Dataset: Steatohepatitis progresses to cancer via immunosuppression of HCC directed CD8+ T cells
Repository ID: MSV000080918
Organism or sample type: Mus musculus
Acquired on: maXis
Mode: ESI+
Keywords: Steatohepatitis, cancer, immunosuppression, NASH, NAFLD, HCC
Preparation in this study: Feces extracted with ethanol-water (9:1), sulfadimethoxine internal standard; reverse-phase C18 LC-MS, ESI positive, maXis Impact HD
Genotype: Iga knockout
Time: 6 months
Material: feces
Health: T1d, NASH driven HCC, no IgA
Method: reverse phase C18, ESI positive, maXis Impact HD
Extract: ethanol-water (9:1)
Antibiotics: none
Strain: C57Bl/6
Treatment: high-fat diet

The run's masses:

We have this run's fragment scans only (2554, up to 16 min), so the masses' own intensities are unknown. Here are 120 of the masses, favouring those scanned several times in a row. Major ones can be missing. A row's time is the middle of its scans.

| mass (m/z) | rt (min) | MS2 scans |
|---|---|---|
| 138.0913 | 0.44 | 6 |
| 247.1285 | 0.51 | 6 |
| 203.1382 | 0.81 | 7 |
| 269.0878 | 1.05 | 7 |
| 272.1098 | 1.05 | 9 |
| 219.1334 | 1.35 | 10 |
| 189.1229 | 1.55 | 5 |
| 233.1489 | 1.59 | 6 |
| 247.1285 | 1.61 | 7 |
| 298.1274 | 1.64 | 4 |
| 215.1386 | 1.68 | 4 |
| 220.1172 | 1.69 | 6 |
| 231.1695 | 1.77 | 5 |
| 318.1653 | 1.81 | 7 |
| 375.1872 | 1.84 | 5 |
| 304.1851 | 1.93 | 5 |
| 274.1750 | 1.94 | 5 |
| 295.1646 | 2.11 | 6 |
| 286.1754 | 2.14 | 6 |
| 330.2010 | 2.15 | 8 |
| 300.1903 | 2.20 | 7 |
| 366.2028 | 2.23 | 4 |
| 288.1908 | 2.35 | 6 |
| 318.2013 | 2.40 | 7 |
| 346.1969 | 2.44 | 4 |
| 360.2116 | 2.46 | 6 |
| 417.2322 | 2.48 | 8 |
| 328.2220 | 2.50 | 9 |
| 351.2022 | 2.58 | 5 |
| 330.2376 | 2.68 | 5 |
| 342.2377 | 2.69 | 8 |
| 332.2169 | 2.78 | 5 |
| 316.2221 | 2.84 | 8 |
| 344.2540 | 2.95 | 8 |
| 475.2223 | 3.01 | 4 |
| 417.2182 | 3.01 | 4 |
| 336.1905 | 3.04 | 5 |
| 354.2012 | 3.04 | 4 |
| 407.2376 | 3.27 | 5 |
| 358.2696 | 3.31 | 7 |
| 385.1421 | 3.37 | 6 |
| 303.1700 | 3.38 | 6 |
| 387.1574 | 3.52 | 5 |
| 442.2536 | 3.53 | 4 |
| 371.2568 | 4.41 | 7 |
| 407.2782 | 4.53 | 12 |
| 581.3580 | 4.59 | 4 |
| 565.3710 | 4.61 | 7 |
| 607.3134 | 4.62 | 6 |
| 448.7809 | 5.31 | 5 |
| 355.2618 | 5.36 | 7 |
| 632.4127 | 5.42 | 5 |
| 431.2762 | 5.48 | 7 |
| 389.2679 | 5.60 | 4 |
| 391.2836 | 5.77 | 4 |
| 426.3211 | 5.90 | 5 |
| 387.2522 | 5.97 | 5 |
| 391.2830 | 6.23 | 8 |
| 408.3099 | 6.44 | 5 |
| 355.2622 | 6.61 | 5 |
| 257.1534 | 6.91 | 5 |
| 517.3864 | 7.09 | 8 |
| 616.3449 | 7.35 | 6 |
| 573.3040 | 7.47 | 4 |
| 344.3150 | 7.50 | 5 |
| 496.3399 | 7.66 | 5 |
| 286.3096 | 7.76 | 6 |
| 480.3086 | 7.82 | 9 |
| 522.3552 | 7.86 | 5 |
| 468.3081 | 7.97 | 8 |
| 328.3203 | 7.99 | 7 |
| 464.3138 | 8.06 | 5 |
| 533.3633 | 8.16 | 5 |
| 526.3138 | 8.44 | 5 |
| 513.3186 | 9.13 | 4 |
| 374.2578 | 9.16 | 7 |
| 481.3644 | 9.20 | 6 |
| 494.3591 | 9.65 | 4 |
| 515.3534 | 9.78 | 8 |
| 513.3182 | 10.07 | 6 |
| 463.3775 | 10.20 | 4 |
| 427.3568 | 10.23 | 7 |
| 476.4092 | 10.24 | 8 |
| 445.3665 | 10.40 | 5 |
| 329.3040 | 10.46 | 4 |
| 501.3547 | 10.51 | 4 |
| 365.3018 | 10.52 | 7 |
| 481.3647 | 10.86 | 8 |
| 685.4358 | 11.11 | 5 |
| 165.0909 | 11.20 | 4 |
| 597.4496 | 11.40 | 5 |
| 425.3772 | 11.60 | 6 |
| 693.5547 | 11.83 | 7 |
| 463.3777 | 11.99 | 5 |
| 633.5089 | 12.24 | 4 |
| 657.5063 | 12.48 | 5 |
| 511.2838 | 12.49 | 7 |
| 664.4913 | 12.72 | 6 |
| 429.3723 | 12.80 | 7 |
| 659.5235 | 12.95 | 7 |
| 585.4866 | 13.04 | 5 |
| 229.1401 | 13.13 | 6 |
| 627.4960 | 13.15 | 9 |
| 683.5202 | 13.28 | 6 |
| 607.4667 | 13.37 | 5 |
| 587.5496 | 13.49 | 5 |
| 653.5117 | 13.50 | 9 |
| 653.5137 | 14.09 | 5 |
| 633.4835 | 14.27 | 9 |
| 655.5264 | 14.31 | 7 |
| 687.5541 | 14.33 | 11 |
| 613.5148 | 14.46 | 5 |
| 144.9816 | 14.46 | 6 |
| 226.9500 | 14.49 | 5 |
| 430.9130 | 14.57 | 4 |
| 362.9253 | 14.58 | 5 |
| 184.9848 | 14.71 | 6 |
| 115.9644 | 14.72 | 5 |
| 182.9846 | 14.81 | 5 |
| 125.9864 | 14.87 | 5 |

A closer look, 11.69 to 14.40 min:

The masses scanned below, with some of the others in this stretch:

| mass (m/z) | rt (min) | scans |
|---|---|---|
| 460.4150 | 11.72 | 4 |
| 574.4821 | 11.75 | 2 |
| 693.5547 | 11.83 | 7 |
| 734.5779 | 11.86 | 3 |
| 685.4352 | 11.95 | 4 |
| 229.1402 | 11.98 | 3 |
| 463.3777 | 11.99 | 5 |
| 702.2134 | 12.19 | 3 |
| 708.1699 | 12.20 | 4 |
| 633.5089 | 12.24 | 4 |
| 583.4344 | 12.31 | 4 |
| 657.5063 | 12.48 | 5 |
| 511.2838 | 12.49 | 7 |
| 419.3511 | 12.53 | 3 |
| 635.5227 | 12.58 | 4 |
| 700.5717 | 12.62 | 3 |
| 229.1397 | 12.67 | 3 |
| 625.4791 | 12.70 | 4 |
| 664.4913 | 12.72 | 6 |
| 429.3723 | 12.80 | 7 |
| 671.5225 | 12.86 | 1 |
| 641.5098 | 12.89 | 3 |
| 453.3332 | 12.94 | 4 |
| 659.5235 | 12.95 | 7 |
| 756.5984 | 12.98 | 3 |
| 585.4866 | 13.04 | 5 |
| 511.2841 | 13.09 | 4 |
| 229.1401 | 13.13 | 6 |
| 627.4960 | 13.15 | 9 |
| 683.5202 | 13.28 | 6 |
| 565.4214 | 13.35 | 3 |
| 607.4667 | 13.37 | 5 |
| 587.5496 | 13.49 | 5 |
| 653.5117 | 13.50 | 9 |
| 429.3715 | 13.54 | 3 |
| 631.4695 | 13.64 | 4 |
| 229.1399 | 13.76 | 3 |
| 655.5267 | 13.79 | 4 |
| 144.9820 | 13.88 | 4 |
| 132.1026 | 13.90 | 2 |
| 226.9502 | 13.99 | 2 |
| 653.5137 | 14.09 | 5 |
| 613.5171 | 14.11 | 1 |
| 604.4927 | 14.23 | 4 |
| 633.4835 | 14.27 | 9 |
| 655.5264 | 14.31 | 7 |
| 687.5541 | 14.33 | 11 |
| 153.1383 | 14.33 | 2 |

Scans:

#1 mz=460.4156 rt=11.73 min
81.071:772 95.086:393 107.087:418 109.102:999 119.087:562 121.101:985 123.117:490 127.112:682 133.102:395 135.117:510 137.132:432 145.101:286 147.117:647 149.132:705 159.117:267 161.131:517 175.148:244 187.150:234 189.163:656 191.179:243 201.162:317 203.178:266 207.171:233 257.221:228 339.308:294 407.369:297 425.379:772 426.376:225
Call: Ion formula C30H54NO2+; adduct and structure open.
Fragment ions: 95.086 = C7H11+ | 109.102 = C8H13+ | 121.101 = C9H13+ | 123.117 = C9H15+ | 127.112 = C8H15O+ | 133.102 = C10H13+ | 135.117 = C10H15+ | 137.132 = C10H17+ | 145.101 = C11H13+ | 147.117 = C11H15+ | 149.132 = C11H17+ | 159.117 = C12H15+ | 175.148 = C13H19+ | 191.179 = C14H23+ | 407.369 = C30H47+ (loss of 2 H2O + NH3) | 425.379 = C30H49O+ (loss of H2O + NH3) | 426.376 = C29H48NO+

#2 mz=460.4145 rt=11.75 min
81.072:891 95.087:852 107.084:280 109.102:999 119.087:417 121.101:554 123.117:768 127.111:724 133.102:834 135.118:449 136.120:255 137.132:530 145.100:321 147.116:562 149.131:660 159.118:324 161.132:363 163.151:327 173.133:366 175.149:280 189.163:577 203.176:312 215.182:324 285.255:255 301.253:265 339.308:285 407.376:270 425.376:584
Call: Ion formula C30H54NO2+; adduct and structure open.
Fragment ions: 109.102 = C8H13+ | 121.101 = C9H13+ | 123.117 = C9H15+ | 127.111 = C8H15O+ | 133.102 = C10H13+ | 135.118 = C10H15+ | 137.132 = C10H17+ | 147.116 = C11H15+ | 161.132 = C12H17+ | 173.133 = C13H17+ | 175.149 = C13H19+ | 189.163 = C14H21+ | 301.253 = C21H33O+ (loss of C9H21NO) | 425.376 = C30H49O+ (loss of H2O + NH3)

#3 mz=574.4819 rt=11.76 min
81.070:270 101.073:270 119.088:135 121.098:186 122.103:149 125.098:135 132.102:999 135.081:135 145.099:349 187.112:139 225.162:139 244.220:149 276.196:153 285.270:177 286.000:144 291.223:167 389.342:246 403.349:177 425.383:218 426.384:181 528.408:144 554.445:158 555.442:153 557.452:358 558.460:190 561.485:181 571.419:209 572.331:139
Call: Ion formula C36H64NO4+; adduct and structure open.

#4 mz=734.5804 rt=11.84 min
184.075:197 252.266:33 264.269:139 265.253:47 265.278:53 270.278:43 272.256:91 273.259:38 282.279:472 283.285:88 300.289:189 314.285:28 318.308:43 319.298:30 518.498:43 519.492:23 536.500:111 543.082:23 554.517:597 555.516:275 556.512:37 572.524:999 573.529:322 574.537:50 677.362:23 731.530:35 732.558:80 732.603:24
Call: C40H80NO10+; most likely C40H79NO10 as [M+H]+. No structure assigned. Likely class: Sphingolipids.
Fragment ions: 184.075 = C12H10NO+ | 264.269 = C18H34N+ | 265.253 = C18H33O+ | 270.278 = C17H36NO+ | 282.279 = C18H36NO+ | 300.289 = C18H38NO2+ | 554.517 = C34H68NO4+ (loss of C6H12O6) | 555.516 = C38H67O2+ | 572.524 = C34H70NO5+ (loss of C6H10O5)

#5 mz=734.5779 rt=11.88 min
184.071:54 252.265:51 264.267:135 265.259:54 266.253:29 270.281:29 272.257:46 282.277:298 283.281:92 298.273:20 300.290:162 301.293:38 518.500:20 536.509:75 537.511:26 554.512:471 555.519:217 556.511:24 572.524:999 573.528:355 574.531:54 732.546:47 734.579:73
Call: C40H80NO10+; most likely C40H79NO10 as [M+H]+. No structure assigned. Likely class: Sphingolipids.
Fragment ions: 264.267 = C18H34N+ | 300.290 = C18H38NO2+ | 554.512 = C34H68NO4+ (loss of C6H12O6) | 572.524 = C34H70NO5+ (loss of C6H10O5) | 734.579 = C40H80NO10+ precursor

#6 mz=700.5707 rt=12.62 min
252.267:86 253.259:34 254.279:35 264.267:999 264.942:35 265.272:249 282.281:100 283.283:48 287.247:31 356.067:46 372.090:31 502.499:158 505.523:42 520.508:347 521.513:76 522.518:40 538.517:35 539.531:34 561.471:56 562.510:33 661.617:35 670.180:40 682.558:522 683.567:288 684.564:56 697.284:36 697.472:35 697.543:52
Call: hexosylceramide; HexCer 18:1;O2/16:0; C40H77NO8; [M+H]+.
Fragment ions: 252.267 = C17H34N+ | 264.267 = C18H34N+ | 282.281 = C18H36NO+ | 502.499 = C34H64NO+ (loss of C6H14O7) | 520.508 = C34H66NO2+ (loss of C6H12O6) | 561.471 = C32H65O7+ (loss of C8H13NO) | 682.558 = C40H76NO7+ (loss of H2O)

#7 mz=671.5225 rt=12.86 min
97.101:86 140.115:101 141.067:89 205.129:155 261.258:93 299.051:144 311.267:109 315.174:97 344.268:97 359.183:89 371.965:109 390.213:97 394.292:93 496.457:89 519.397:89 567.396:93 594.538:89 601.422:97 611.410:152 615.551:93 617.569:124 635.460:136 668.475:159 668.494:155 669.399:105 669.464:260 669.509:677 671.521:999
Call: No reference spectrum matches. No confident formula. By mass alone: 97.101 C7H13+.

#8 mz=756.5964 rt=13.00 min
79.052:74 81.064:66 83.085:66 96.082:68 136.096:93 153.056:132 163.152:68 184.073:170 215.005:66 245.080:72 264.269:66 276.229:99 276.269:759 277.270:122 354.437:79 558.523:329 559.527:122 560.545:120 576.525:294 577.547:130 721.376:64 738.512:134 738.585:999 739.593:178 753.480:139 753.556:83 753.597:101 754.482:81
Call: Likely the lipid HexCer 37:2;O3 (C43H81NO9, [M+H]+).
Fragment ions: 83.085 = C6H11+ | 96.082 = C6H10N+ | 136.096 = C5H14NO3+ | 245.080 = C14H13O4+ | 264.269 = C18H34N+ | 276.269 = C19H34N+ | 558.523 = C37H68NO2+ (loss of C6H14O7) | 576.525 = C41H68O+• | 738.585 = C43H80NO8+ (loss of H2O) | 739.593 = C43H81NO8+•

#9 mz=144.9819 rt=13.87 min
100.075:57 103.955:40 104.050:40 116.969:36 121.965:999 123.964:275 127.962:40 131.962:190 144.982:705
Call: Reads as inorganic or metal-containing ion.

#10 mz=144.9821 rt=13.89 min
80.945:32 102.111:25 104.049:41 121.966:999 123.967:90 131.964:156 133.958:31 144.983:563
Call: Reads as inorganic or metal-containing ion.

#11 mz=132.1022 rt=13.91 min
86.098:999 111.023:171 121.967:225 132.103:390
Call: Ion formula probably C6H14NO2+. This scan alone may not settle the call.

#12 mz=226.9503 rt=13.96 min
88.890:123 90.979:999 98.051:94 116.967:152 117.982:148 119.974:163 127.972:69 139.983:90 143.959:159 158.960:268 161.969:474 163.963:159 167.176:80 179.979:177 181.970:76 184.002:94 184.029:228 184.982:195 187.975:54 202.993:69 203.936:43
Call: Reads as salt cluster ion.

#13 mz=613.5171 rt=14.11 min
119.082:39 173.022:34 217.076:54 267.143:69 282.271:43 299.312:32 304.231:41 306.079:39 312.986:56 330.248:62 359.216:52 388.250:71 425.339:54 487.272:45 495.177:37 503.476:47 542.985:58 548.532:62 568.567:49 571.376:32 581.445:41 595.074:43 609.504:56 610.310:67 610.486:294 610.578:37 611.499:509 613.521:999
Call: Ion formula probably C40H69O4+. This scan alone may not settle the call.

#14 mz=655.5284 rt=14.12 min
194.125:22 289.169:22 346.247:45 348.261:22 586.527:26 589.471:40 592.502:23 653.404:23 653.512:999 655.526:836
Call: Ion formula probably C40H72NaO5+. This scan alone may not settle the call.

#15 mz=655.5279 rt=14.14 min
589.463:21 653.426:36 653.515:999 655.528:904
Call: Ion formula probably C40H72NaO5+. This scan alone may not settle the call.

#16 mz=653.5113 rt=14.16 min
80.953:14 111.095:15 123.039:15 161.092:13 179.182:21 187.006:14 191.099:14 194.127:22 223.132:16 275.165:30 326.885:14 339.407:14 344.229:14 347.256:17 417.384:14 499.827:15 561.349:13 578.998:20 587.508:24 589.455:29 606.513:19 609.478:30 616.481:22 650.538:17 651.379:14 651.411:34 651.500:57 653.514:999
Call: Ion formula probably C40H70NaO5+. Another ion of the same compound would help confirm this.

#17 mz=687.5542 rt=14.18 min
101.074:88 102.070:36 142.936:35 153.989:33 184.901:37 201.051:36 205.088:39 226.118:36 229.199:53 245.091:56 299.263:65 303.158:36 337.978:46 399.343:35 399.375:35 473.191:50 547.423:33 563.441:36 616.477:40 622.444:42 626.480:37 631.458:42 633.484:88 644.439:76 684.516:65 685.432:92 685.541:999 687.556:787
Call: Ion formula probably C43H75O6+.

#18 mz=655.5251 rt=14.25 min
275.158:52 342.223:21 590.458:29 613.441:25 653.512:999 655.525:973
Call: Ion formula probably C40H72NaO5+. This scan alone may not settle the call.

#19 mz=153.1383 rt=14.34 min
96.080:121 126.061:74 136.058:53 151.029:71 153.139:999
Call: Ion formula C9H17N2+; adduct and structure open.

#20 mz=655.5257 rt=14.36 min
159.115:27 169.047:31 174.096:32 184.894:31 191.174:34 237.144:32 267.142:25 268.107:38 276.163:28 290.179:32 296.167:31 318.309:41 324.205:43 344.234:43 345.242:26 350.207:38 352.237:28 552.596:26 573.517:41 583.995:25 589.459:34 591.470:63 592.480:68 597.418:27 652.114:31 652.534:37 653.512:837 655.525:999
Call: Ion formula probably C40H72NaO5+. This scan alone may not settle the call.

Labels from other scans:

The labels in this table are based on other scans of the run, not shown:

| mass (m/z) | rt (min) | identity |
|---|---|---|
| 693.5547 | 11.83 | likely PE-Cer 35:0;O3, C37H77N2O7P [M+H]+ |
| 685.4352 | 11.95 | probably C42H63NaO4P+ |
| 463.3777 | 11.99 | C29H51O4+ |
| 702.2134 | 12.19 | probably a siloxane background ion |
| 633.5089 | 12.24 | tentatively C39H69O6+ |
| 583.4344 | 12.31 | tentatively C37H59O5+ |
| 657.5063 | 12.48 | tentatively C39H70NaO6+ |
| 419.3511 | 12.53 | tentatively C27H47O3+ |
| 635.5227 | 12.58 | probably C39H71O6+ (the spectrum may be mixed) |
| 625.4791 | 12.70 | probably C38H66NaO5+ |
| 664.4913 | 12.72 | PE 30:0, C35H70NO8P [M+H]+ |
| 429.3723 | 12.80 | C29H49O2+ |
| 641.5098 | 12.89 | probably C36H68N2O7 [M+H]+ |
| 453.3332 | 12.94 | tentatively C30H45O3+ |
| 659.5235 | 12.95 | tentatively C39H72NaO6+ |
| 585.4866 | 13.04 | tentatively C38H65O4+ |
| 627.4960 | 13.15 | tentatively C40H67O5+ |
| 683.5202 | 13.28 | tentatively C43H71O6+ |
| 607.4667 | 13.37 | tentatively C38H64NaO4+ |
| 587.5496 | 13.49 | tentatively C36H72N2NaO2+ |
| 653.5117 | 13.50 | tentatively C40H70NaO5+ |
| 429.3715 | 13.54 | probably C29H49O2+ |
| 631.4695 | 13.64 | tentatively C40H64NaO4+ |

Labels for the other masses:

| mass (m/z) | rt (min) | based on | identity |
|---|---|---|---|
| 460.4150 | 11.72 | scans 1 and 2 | C30H54NO2+ |
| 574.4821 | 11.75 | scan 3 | probably C36H64NO4+ |
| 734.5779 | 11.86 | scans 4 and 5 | probably C40H79NO10 [M+H]+ |
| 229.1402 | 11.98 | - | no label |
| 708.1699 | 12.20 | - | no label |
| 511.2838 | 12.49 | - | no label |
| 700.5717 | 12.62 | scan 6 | HexCer 18:1;O2/16:0, C40H77NO8 [M+H]+ |
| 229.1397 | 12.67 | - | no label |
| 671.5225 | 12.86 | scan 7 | no label |
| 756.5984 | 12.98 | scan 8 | likely HexCer 37:2;O3, C43H81NO9 [M+H]+ |
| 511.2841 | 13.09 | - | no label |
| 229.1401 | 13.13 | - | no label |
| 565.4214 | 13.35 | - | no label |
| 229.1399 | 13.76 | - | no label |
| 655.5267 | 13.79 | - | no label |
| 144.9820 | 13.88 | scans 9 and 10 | probably an inorganic or metal-containing ion |
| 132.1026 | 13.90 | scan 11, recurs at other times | tentatively C6H14NO2+ (perhaps background, or a peak's tail) |
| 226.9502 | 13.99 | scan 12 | probably a salt cluster ion |
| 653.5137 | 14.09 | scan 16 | tentatively C40H70NaO5+ |
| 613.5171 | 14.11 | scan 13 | tentatively C40H69O4+ |
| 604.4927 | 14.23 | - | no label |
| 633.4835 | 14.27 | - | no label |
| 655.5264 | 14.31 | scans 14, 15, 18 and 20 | tentatively C40H72NaO5+ |
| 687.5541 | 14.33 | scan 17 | tentatively C43H75O6+ |
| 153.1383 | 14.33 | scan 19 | probably C9H17N2+ |